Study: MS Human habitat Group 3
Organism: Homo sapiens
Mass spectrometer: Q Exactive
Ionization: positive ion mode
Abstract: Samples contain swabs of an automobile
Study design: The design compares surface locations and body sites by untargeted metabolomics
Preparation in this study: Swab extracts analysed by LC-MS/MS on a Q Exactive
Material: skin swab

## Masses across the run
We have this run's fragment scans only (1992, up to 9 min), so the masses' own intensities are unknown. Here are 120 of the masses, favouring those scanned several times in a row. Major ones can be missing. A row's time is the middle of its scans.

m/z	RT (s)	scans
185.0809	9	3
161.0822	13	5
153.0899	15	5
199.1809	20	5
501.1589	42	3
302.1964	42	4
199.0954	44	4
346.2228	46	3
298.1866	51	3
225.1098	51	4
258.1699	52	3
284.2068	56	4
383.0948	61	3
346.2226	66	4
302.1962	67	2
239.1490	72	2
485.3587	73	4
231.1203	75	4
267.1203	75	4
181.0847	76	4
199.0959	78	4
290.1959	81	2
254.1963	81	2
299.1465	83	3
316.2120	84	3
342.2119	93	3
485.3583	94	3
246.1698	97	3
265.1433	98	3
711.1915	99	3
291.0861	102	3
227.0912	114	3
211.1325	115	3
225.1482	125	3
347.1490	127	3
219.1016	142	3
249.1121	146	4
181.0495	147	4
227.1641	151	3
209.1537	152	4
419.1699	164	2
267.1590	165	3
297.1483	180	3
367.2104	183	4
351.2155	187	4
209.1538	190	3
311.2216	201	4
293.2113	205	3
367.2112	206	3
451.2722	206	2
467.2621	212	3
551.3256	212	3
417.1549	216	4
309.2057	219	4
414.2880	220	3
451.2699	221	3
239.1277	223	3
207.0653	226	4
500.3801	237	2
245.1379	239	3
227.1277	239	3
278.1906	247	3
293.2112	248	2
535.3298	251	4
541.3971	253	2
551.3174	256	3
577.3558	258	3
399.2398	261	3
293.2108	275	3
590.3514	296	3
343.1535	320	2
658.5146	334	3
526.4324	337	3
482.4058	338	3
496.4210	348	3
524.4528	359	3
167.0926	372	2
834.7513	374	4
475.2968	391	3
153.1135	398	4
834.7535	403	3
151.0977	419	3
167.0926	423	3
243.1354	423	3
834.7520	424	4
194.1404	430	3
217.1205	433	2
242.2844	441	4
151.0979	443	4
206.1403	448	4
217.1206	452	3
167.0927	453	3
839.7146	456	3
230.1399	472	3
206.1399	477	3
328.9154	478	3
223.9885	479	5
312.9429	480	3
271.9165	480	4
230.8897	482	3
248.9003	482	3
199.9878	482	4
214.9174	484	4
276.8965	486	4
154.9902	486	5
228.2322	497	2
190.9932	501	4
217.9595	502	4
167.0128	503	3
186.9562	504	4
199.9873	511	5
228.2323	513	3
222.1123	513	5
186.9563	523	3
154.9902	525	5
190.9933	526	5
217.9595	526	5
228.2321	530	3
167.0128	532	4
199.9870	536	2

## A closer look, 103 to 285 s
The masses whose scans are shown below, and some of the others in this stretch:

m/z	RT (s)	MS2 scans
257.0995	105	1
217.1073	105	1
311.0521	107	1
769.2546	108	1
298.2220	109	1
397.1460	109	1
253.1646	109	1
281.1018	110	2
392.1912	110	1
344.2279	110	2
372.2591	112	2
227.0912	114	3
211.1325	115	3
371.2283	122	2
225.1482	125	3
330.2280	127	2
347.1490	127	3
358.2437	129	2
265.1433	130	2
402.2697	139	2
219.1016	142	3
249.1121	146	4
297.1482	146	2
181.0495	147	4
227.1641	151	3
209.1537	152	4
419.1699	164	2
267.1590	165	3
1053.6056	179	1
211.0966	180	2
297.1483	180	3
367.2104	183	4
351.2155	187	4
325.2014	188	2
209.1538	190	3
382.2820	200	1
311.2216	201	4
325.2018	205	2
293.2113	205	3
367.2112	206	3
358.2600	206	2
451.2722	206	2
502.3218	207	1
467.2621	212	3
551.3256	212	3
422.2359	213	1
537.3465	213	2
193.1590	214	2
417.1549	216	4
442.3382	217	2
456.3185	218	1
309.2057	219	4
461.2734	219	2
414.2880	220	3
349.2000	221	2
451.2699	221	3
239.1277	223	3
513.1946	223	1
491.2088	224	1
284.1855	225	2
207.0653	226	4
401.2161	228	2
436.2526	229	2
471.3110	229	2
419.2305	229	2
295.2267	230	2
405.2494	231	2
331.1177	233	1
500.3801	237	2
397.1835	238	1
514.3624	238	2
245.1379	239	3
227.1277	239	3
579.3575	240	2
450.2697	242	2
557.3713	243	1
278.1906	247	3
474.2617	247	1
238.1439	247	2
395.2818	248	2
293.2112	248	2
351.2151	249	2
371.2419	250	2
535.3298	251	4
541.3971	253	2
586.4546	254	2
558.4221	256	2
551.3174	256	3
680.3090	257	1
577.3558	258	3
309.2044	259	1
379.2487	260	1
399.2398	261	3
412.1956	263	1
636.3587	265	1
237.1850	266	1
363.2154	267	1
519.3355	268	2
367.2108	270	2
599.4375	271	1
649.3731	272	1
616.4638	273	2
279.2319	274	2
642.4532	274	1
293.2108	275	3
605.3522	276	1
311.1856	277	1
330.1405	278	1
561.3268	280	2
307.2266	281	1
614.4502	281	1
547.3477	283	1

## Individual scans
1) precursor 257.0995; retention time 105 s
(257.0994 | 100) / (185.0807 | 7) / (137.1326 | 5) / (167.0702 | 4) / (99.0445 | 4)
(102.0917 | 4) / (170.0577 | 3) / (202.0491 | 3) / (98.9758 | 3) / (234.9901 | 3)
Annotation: Ion formula probably C10H18NaO6+. This ion alone may not settle the call.

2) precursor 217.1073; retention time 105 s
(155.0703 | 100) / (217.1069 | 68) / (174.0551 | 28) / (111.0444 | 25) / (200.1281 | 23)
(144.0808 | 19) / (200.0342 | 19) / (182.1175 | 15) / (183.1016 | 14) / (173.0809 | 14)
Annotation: Tentatively Lactone G (AA-DEG), O=C1CCCCC(=O)OCCOCCO1 (C10H16O5, [M+H]+). A better scan would help confirm this.
Ranked candidates for C10H16O5 [M+H]+: Lactone G (AA-DEG), O=C1CCCCC(=O)OCCOCCO1 0.58; not listed 0.42
Peaks: 217.1069: C10H17O5+ (precursor); 173.0809: C8H13O4+ (C2H4O lost); 155.0703: C8H11O3+ (C2H6O2 lost); 111.0444: C6H7O2+ (C4H10O3 lost)

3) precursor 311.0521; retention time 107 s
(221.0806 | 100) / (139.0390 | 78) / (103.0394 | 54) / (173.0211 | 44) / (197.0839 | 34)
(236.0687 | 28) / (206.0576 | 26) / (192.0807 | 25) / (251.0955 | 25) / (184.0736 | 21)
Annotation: Composition C15H12NaO6+; not identified further. This ion alone may not settle the call.

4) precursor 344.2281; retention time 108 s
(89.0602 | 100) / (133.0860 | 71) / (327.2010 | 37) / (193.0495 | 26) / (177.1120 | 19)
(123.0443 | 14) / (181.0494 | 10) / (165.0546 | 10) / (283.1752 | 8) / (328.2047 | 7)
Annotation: Likely heptaethylene glycol, OCCOCCOCCOCCOCCOCCOCCO (C14H30O8, [M+NH4]+).
Ranked candidates for C14H30O8 [M+NH4]+: heptaethylene glycol, OCCOCCOCCOCCOCCOCCOCCO 0.80; not listed 0.20
Peaks: 327.2010: C14H31O8+ (NH3 lost); 283.1752: C12H27O7+ (*OCCOCCOCCOCCOCCOCCO); 177.1120: C8H17O4+ (*CCOCCOCCOCCO); 165.0546: C9H9O3+; 123.0443: C7H7O2+; 89.0602: C4H9O2+ (*CCOCCO)

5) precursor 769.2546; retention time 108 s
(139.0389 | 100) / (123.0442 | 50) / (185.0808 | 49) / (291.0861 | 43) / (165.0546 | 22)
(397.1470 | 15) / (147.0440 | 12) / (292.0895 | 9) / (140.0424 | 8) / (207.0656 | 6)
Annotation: Ion formula probably C35H45O19+.
Peaks: 291.0861: C15H15O6+; 207.0656: C11H11O4+; 185.0808: C9H13O4+; 165.0546: C9H9O3+; 147.0440: C9H7O2+; 139.0389: C7H7O3+; 123.0442: C7H7O2+

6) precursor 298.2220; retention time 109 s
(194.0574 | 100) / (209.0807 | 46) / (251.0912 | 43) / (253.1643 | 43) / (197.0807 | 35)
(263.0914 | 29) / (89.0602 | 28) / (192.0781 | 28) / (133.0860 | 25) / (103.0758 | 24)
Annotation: Composition C13H32NO6+; not identified further. A better scan would help confirm this. Some main peaks are unassigned, so the spectrum may be mixed.

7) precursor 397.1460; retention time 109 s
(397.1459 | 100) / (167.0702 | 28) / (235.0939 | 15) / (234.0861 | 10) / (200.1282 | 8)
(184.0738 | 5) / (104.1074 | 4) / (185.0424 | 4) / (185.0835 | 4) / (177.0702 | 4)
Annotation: C17H26NaO9+; most likely C17H26O9 as [M+Na]+. No structure assigned. A better scan would help confirm this.
Ranked candidates for C17H26O9 [M+Na]+: Dihydrosyringin, COc1cc(CCCO)cc(OC)c1OC1OC(CO)C(O)C(O)C1O 0.33; not listed 0.67
Peaks: 397.1459: C17H26NaO9+ (precursor); 235.0939: C11H16NaO4+ (C6H10O5 lost); 234.0861: C11H15NaO4+•; 185.0424: C6H10NaO5+; 177.0702: C14H9+; 167.0702: C9H11O3+

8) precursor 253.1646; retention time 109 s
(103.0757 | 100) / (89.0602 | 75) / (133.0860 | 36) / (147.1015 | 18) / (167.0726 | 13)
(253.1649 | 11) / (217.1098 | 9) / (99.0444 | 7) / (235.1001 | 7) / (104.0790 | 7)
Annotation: Likely 2,5,8,11,14-Pentaoxahexadecan-16-ol, COCCOCCOCCOCCOCCO (C11H24O6, [M+H]+).
Ranked candidates for C11H24O6 [M+H]+: 2,5,8,11,14-Pentaoxahexadecan-16-ol, COCCOCCOCCOCCOCCO 0.80; not listed 0.20
Peaks: 253.1649: C11H25O6+ (precursor); 147.1015: C7H15O3+ (*CCOCCOCCOC); 103.0757: C5H11O2+ (*CCOCCOC); 99.0444: C5H7O2+; 89.0602: C4H9O2+ (C7H16O4 lost)

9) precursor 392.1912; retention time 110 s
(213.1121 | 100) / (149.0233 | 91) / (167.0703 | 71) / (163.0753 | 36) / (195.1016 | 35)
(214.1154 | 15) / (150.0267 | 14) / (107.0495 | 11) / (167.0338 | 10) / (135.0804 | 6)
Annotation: Appears at about the same time as scan 7, and together they fit one molecule, C17H26O9, as [M+Na]+ there and [M+NH4]+ here. [M+NH4]+ of C17H26O9; a weak lead is Dihydrosyringin, COc1cc(CCCO)cc(OC)c1OC1OC(CO)C(O)C(O)C1O or something close to it.
Peaks: 213.1121: C11H17O4+ (C6H13NO5 lost); 195.1016: C11H15O3+ (C6H15NO6 lost); 167.0703: C9H11O3+; 167.0338: C8H7O4+; 163.0753: C10H11O2+; 149.0233: C8H5O3+; 135.0804: C9H11O+; 107.0495: C7H7O+

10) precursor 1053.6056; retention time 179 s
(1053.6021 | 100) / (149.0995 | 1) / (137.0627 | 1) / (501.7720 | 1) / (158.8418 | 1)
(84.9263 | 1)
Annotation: Ion formula probably C46H94NaO24+. This ion alone may not settle the call.

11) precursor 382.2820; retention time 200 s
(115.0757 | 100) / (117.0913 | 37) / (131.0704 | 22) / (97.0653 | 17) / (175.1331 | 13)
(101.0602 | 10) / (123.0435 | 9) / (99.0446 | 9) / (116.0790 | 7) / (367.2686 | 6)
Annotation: C18H40NO7+; most likely C18H36O7 as [M+NH4]+. No structure assigned.
Peaks: 175.1331: C9H19O3+; 131.0704: C6H11O3+; 123.0435: C7H7O2+; 117.0913: C6H13O2+; 115.0757: C6H11O2+; 101.0602: C5H9O2+; 99.0446: C5H7O2+; 97.0653: C6H9O+

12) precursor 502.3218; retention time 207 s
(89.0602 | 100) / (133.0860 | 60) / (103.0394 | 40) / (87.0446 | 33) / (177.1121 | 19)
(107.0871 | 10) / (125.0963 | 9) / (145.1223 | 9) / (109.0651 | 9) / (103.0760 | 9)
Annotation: C22H48NO11+; most likely C22H44O11 as [M+NH4]+. No structure assigned. Likely class: Carboxylic acids and derivatives.
Peaks: 177.1121: C8H17O4+; 145.1223: C8H17O2+; 109.0651: C7H9O+; 103.0760: C5H11O2+; 103.0394: C4H7O3+; 89.0602: C4H9O2+; 87.0446: C4H7O2+

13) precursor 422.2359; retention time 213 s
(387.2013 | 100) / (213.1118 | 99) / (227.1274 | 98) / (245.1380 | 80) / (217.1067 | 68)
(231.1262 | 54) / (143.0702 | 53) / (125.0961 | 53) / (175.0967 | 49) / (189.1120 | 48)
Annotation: Composition C19H36NO9+; not identified further.
Peaks: 387.2013: C19H31O8+ (H2O + NH3 lost); 245.1380: C12H21O5+ (C7H15NO4 lost); 231.1262: C14H17NO2+•; 227.1274: C12H19O4+ (C7H17NO5 lost); 217.1067: C10H17O5+; 213.1118: C11H17O4+; 189.1120: C9H17O4+; 175.0967: C8H15O4+; 143.0702: C7H11O3+

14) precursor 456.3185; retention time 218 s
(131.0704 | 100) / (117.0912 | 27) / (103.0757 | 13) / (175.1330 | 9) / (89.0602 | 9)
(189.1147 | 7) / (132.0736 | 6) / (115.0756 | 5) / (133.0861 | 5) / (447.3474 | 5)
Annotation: C21H46NO9+; most likely C21H42O9 as [M+NH4]+. No structure assigned.
Ranked candidates for C21H42O9 [M+NH4]+: CC(O)COC(C)COC(C)COC(C)COC(C)COC(C)COC(C)C(=O)O (in silico) 0.19; CC(O)COC(C)COC(C)COC(C)COC(C)COC(C)COCCC(=O)O 0.08; not listed 0.73
Peaks: 175.1330: C9H19O3+; 131.0704: C6H11O3+; 117.0912: C6H13O2+; 115.0756: C6H11O2+; 103.0757: C5H11O2+; 89.0602: C4H9O2+

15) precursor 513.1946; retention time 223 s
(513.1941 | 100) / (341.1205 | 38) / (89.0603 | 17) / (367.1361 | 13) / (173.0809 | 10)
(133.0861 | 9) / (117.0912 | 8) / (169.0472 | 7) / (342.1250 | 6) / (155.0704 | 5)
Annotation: C22H34NaO12+; most likely C22H34O12 as [M+Na]+. No structure assigned. Likely class: Carboxylic acids and derivatives.
Ranked candidates for C22H34O12 [M+Na]+: O=C(O)CCCCC(=O)OCCOC(=O)CCCCC(=O)OCCOC(=O)CCCCC(=O)O (in silico) 0.13; not listed 0.87
Peaks: 513.1941: C22H34NaO12+ (precursor); 367.1361: C16H24NaO8+ (C6H10O4 lost); 341.1205: C14H22NaO8+ (C8H12O4 lost); 173.0809: C8H13O4+; 169.0472: C6H10NaO4+; 155.0704: C8H11O3+; 117.0912: C6H13O2+; 89.0603: C4H9O2+

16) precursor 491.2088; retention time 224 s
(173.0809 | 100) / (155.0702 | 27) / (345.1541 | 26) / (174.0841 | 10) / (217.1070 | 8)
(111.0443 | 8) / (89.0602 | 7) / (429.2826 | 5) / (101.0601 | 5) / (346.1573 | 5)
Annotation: C22H35O12+; most likely C22H34O12 as [M+H]+. No structure assigned.
Ranked candidates for C22H34O12 [M+H]+: O=C(O)CCCCC(=O)OCCOC(=O)CCCCC(=O)OCCOC(=O)CCCCC(=O)O (in silico) 0.19; not listed 0.81
Peaks: 345.1541: C16H25O8+ (C6H10O4 lost); 217.1070: C10H17O5+; 173.0809: C8H13O4+; 155.0702: C8H11O3+; 111.0443: C6H7O2+; 101.0601: C5H9O2+; 89.0602: C4H9O2+

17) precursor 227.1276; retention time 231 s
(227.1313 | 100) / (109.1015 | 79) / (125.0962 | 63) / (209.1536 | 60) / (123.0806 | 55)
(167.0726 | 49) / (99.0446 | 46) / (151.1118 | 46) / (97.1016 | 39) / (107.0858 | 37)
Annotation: Low-mass fragments fit 109.1015 C8H13+, 107.0858 C8H11+, 99.0446 C5H7O2+, 97.1016 C7H13+. Formula: undetermined. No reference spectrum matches.

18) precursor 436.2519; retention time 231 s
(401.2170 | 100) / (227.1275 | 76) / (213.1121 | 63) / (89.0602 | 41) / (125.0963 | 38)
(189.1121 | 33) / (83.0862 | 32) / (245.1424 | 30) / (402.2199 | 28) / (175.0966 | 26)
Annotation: Composition C20H38NO9+; not identified further.
Peaks: 401.2170: C20H33O8+ (H2O + NH3 lost); 227.1275: C12H19O4+; 213.1121: C11H17O4+; 189.1121: C9H17O4+; 175.0966: C8H15O4+; 89.0602: C4H9O2+; 83.0862: C6H11+

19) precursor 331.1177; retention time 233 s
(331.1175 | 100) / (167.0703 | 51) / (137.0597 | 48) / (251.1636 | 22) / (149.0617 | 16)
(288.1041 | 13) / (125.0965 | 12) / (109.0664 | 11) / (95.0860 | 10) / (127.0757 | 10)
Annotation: Composition C18H19O6+; not identified further.
Peaks: 331.1175: C18H19O6+ (precursor); 167.0703: C9H11O3+ (C9H8O3 lost); 137.0597: C8H9O2+ (C10H10O4 lost); 127.0757: C7H11O2+; 95.0860: C7H11+

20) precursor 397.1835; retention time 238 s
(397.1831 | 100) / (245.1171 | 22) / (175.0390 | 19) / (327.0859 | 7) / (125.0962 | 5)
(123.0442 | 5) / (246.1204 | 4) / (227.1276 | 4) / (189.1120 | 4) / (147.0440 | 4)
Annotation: C18H30NaO8+; most likely C18H30O8 as [M+Na]+. No structure assigned. This ion alone may not settle the call.
Peaks: 397.1831: C18H30NaO8+ (precursor); 245.1171: C15H17O3+; 227.1276: C12H19O4+ (C6H11NaO4 lost); 189.1120: C9H17O4+; 175.0390: C10H7O3+; 147.0440: C9H7O2+; 123.0442: C7H7O2+

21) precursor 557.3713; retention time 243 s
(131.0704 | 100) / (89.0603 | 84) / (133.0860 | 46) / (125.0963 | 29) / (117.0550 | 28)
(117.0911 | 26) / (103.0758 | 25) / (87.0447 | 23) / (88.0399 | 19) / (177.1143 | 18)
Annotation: Low-mass fragments fit 131.0704 C6H11O3+, 117.0911 C6H13O2+, 117.0550 C5H9O3+, 103.0758 C5H11O2+, 89.0603 C4H9O2+, 88.0399 C3H6NO2+, 87.0447 C4H7O2+. Possible markers: 89.0603 (polyethylene glycol unit). Formula: undetermined. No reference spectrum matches.

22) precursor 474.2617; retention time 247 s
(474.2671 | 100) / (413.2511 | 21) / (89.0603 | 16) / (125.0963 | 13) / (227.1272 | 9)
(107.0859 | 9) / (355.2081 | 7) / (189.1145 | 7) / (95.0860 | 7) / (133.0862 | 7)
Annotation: Low-mass fragments fit 107.0859 C8H11+, 95.0860 C7H11+, 89.0603 C4H9O2+. Possible markers: 89.0603 (polyethylene glycol unit). Formula: undetermined. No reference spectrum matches.

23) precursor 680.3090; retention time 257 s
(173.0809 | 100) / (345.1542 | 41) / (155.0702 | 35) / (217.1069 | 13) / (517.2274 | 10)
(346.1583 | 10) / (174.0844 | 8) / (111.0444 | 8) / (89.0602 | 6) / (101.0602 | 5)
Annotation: C30H50NO16+; most likely C30H46O16 as [M+NH4]+. No structure assigned. Likely class: Carboxylic acids and derivatives.
Ranked candidates for C30H46O16 [M+NH4]+: O=C(O)CCCCC(=O)OCCOC(=O)CCCCC(=O)OCCOC(=O)CCCCC(=O)OCCOC(=O)CCCCC(=O)O (in silico) 0.19; not listed 0.81
Peaks: 517.2274: C24H37O12+ (C6H13NO4 lost); 345.1542: C16H25O8+; 217.1069: C10H17O5+; 173.0809: C8H13O4+; 155.0702: C8H11O3+; 111.0444: C6H7O2+; 101.0602: C5H9O2+; 89.0602: C4H9O2+

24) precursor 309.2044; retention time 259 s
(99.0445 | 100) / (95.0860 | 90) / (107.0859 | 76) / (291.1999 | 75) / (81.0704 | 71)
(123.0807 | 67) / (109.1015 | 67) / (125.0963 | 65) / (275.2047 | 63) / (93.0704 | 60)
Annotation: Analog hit: FA 18:3;O2 | [M+H-H2O]+ | delta +15.9949 | +O. Ion formula C18H29O4+. Treat the relationship as a lead only.
Peaks: 109.1015: C8H13+; 107.0859: C8H11+; 99.0445: C5H7O2+; 95.0860: C7H11+; 93.0704: C7H9+; 81.0704: C6H9+

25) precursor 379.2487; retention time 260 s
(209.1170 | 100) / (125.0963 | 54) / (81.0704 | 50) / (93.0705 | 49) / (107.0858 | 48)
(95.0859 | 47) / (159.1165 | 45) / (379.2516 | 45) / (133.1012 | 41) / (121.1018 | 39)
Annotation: C22H35O5+; most likely C22H34O5 as [M+H]+. No structure assigned.
Peaks: 379.2516: C22H35O5+ (precursor); 209.1170: C12H17O3+ (C10H18O2 lost); 159.1165: C12H15+; 121.1018: C9H13+; 107.0858: C8H11+; 95.0859: C7H11+; 93.0705: C7H9+; 81.0704: C6H9+

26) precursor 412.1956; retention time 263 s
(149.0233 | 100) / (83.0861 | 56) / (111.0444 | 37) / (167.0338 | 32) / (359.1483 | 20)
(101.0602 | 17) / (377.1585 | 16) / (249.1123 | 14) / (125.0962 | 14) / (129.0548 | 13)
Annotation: C20H30NO8+; most likely C20H26O8 as [M+NH4]+. No structure assigned.
Peaks: 377.1585: C20H25O7+ (H2O + NH3 lost); 359.1483: C20H23O6+ (2 H2O + NH3 lost); 249.1123: C14H17O4+ (C6H13NO4 lost); 167.0338: C8H7O4+; 149.0233: C8H5O3+; 129.0548: C6H9O3+; 111.0444: C6H7O2+; 101.0602: C5H9O2+; 83.0861: C6H11+

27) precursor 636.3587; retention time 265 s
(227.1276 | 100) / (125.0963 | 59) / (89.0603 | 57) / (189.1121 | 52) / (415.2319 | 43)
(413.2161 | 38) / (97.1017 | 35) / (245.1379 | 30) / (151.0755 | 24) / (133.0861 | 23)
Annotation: C30H54NO13+; most likely C30H50O13 as [M+NH4]+. No structure assigned.
Peaks: 415.2319: C21H35O8+; 413.2161: C21H33O8+; 245.1379: C12H21O5+; 227.1276: C12H19O4+; 189.1121: C9H17O4+; 151.0755: C9H11O2+; 97.1017: C7H13+; 89.0603: C4H9O2+

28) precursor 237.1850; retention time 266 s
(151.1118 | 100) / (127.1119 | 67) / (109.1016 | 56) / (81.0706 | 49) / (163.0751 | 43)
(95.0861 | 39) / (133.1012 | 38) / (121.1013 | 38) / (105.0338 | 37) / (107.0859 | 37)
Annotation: C15H25O2+; most likely C15H24O2 as [M+H]+. No structure assigned.
Peaks: 151.1118: C10H15O+ (C5H10O lost); 127.1119: C8H15O+ (C7H10O lost); 121.1013: C9H13+ (C6H12O2 lost); 109.1016: C8H13+ (C7H12O2 lost); 107.0859: C8H11+ (C7H14O2 lost); 105.0338: C7H5O+; 95.0861: C7H11+ (C8H14O2 lost); 81.0706: C6H9+ (C9H16O2 lost)

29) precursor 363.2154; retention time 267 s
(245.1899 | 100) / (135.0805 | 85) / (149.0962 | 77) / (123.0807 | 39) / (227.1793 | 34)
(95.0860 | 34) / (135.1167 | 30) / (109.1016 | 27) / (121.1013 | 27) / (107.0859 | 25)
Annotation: Low-mass fragments fit 135.1167 C10H15+, 121.1013 C9H13+, 109.1016 C8H13+, 107.0859 C8H11+, 95.0860 C7H11+. Formula candidates: C21H31O5+ 0.45. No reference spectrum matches.

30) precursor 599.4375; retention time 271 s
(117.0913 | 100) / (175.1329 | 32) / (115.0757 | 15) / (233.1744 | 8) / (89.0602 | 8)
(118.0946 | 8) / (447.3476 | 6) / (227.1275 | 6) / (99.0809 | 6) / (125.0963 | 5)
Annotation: PPG (10), CC(O)COC(C)COC(C)COC(C)COC(C)COC(C)COC(C)COC(C)COC(C)COC(C)CO or a close isomer (C30H62O11, [M+H]+).
Ranked candidates for C30H62O11 [M+H]+: PPG (10), CC(O)COC(C)COC(C)COC(C)COC(C)COC(C)COC(C)COC(C)COC(C)COC(C)CO 0.49; CC(O)COC(C)COC(C)COC(C)COC(C)COCC(C)OCC(C)OCC(C)OCC(C)OCC(C)O 0.09; not listed 0.42
Peaks: 233.1744: C12H25O4+; 227.1275: C12H19O4+; 175.1329: C9H19O3+; 117.0913: C6H13O2+; 115.0757: C6H11O2+; 99.0809: C6H11O+; 89.0602: C4H9O2+

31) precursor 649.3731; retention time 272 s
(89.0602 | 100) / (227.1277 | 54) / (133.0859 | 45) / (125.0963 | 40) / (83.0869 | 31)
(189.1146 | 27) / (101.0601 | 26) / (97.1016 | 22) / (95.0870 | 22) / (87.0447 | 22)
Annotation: Low-mass fragments fit 101.0601 C5H9O2+, 97.1016 C7H13+, 89.0602 C4H9O2+, 87.0447 C4H7O2+. Possible markers: 89.0602 (polyethylene glycol unit). Formula: undetermined. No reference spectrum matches.

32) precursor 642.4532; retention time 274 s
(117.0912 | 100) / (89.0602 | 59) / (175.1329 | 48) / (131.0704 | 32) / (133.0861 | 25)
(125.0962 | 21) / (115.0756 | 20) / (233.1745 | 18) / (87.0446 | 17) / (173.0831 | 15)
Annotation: Low-mass fragments fit 131.0704 C6H11O3+, 117.0912 C6H13O2+, 115.0756 C6H11O2+, 89.0602 C4H9O2+, 87.0446 C4H7O2+. Possible markers: 89.0602 (polyethylene glycol unit). Formula: undetermined. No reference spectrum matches.

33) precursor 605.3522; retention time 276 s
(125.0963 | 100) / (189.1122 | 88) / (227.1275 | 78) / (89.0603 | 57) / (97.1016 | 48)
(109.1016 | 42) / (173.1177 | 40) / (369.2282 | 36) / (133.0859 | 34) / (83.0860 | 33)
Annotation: Ion formula probably C30H53O12+.
Peaks: 369.2282: C20H33O6+; 227.1275: C12H19O4+; 189.1122: C9H17O4+; 173.1177: C9H17O3+; 109.1016: C8H13+; 97.1016: C7H13+; 89.0603: C4H9O2+; 83.0860: C6H11+

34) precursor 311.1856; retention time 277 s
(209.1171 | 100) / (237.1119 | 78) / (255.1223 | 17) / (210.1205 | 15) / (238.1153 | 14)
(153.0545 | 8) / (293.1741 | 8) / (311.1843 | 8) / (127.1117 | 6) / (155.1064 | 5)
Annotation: Ion formula probably C17H27O5+.
Peaks: 311.1843: C17H27O5+ (precursor); 293.1741: C17H25O4+ (H2O lost); 255.1223: C13H19O5+ (C4H8 lost); 237.1119: C13H17O4+ (C4H10O lost); 209.1171: C12H17O3+ (C5H10O2 lost); 155.1064: C9H15O2+ (C8H12O3 lost); 153.0545: C8H9O3+ (C9H18O2 lost); 127.1117: C8H15O+ (C9H12O4 lost)

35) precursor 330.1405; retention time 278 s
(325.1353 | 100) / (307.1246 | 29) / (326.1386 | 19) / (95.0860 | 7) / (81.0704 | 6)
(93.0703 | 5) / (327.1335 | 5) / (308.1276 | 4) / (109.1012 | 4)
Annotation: Low-mass fragments fit 95.0860 C7H11+, 93.0703 C7H9+, 81.0704 C6H9+. Formula: undetermined. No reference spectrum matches.

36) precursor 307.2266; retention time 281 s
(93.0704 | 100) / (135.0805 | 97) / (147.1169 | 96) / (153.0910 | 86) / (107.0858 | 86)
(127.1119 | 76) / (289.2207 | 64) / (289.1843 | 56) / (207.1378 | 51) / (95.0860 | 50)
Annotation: C19H31O3+; most likely C19H30O3 as [M+H]+. No structure assigned.
Peaks: 207.1378: C13H19O2+ (C6H12O lost); 153.0910: C9H13O2+ (C10H18O lost); 147.1169: C11H15+ (C8H16O3 lost); 135.0805: C9H11O+ (C10H20O2 lost); 127.1119: C8H15O+ (C11H16O2 lost); 107.0858: C8H11+; 95.0860: C7H11+; 93.0704: C7H9+

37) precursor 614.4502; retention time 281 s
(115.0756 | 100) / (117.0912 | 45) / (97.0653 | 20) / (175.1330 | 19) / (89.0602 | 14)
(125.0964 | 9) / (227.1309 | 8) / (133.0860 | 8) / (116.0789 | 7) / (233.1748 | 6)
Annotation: C30H64NO11+; most likely C30H60O11 as [M+NH4]+. No structure assigned.
Ranked candidates for C30H60O11 [M+NH4]+: CC(O)COC(C)COC(C)COC(C)COC(C)COC(C)COC(C)COC(C)COC(C)COCC1CO1 (in silico) 0.14; CC(CO)OCC(C)OCC(C)OCC(C)OCC(C)OCC(C)OCC(C)OCC(C)OCC(C)OCC1CO1 (in silico) 0.03; not listed 0.83
Peaks: 233.1748: C12H25O4+; 175.1330: C9H19O3+; 117.0912: C6H13O2+; 115.0756: C6H11O2+; 97.0653: C6H9O+; 89.0602: C4H9O2+

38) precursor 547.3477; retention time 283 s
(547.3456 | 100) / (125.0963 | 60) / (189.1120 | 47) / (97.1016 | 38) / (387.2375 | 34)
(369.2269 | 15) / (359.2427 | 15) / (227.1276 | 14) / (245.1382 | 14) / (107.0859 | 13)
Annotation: C28H51O10+; most likely C28H50O10 as [M+H]+. No structure assigned.
Peaks: 547.3456: C28H51O10+ (precursor); 387.2375: C20H35O7+ (C8H16O3 lost); 369.2269: C20H33O6+ (C8H18O4 lost); 359.2427: C19H35O6+ (C9H16O4 lost); 245.1382: C12H21O5+; 227.1276: C12H19O4+; 189.1120: C9H17O4+; 107.0859: C8H11+; 97.1016: C7H13+

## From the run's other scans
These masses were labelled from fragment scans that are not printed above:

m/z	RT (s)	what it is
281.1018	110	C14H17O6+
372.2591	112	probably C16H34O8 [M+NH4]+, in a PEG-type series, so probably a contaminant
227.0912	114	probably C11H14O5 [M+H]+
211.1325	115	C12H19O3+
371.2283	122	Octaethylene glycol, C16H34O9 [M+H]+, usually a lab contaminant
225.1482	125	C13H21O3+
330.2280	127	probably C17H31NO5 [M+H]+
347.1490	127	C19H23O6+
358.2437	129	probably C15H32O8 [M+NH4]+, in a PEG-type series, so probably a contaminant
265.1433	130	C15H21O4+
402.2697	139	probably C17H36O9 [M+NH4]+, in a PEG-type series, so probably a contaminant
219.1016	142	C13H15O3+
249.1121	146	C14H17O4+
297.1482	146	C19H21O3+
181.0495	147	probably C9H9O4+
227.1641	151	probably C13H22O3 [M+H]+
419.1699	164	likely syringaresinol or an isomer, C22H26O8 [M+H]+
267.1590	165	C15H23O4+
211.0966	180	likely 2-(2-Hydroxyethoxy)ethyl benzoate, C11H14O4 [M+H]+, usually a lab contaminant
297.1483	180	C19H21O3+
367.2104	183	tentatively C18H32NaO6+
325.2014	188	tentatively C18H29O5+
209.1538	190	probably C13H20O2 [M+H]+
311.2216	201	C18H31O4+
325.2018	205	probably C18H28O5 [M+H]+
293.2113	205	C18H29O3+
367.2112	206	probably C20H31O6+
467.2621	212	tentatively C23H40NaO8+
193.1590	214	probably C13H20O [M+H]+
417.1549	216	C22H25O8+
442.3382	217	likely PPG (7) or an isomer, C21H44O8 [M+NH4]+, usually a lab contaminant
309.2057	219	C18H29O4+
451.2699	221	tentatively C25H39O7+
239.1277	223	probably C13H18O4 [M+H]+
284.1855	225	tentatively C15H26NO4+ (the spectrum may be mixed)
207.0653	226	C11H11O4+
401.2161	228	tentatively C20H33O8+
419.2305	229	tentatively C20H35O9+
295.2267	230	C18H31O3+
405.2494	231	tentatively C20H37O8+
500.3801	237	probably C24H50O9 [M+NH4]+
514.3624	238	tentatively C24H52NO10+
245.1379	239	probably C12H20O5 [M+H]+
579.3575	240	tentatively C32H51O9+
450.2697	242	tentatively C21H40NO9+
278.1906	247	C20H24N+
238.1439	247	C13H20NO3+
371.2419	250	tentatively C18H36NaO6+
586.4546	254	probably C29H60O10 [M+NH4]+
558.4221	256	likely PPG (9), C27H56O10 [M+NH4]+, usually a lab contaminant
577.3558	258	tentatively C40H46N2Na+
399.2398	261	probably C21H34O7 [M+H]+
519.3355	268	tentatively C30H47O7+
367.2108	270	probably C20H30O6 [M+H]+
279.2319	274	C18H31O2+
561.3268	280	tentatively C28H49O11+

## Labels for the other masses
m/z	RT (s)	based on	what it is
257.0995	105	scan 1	tentatively C10H18NaO6+
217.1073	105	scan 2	tentatively Lactone G (AA-DEG), C10H16O5 [M+H]+, usually a lab contaminant
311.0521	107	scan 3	probably C15H12NaO6+
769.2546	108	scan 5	tentatively C35H45O19+
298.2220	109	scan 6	probably C13H32NO6+ (the spectrum may be mixed), in a PEG-type series, so probably a contaminant
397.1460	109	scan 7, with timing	probably [M+Na]+ of the molecule that gives 392.1912 (tentatively Dihydrosyringin or an isomer)
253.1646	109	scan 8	likely 2,5,8,11,14-Pentaoxahexadecan-16-ol, C11H24O6 [M+H]+, usually a lab contaminant
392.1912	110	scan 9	tentatively Dihydrosyringin or an isomer, C17H26O9 [M+NH4]+
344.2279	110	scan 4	likely heptaethylene glycol, C14H30O8 [M+NH4]+, usually a lab contaminant
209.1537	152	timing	probably [M+H-H2O]+ of the molecule that gives 227.1641 (C13H22O3)
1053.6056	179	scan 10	tentatively C46H94NaO24+
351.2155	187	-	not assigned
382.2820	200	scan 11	probably C18H36O7 [M+NH4]+
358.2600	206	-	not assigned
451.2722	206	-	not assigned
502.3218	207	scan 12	probably C22H44O11 [M+NH4]+
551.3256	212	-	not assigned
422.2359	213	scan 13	C19H36NO9+
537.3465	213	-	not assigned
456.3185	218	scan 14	probably C21H42O9 [M+NH4]+
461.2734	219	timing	probably [M+Na]+ of the molecule that gives 456.3185 (C21H42O9)
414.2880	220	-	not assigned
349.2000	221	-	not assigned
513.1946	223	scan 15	probably C22H34O12 [M+Na]+
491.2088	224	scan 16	probably C22H34O12 [M+H]+
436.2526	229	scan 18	C20H38NO9+
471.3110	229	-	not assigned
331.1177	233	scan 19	C18H19O6+
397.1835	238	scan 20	probably C18H30O8 [M+Na]+
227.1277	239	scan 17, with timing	probably [M+H-H2O]+ of the molecule that gives 245.1379 (C12H20O5)
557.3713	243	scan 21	not assigned
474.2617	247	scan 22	not assigned
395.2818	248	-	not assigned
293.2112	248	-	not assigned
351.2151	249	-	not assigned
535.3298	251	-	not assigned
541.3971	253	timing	probably [M+H]+ of the molecule that gives 558.4221 (likely PPG (9)), usually a lab contaminant
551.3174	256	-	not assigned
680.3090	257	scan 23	probably C30H46O16 [M+NH4]+
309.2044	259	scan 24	C18H29O4+
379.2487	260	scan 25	probably C22H34O5 [M+H]+
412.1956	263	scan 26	probably C20H26O8 [M+NH4]+
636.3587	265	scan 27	probably C30H50O13 [M+NH4]+
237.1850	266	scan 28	probably C15H24O2 [M+H]+
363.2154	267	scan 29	not assigned
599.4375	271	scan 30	PPG (10) or an isomer, C30H62O11 [M+H]+, usually a lab contaminant
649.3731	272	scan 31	not assigned
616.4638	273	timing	probably [M+NH4]+ of the molecule that gives 599.4375 (PPG (10) or an isomer), usually a lab contaminant
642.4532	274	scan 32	not assigned
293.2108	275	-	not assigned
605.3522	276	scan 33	tentatively C30H53O12+
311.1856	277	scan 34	tentatively C17H27O5+
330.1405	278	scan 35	not assigned
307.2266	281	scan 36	probably C19H30O3 [M+H]+
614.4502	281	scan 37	probably C30H60O11 [M+NH4]+
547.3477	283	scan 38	probably C28H50O10 [M+H]+

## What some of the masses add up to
- At 110 s, 2 masses probably come from one molecule, tentatively Dihydrosyringin or an isomer (C17H26O9): 392.1912 [M+NH4]+ and 397.1460 [M+Na]+.
- At 151 s, 2 masses probably come from one molecule, C13H22O3: 227.1641 [M+H]+ and 209.1537 [M+H-H2O]+.
- At 218 s, 2 masses probably come from one molecule, C21H42O9: 456.3185 [M+NH4]+ and 461.2734 [M+Na]+.
- At 239 s, 2 masses probably come from one molecule, C12H20O5: 245.1379 [M+H]+ and 227.1277 [M+H-H2O]+.
- At 256 s, 2 masses probably come from one molecule, likely PPG (9) (C27H56O10), usually a lab contaminant: 558.4221 [M+NH4]+ and 541.3971 [M+H]+.
- At 271 s, 2 masses probably come from one molecule, PPG (10) or an isomer (C30H62O11), usually a lab contaminant: 599.4375 [M+H]+ and 616.4638 [M+NH4]+.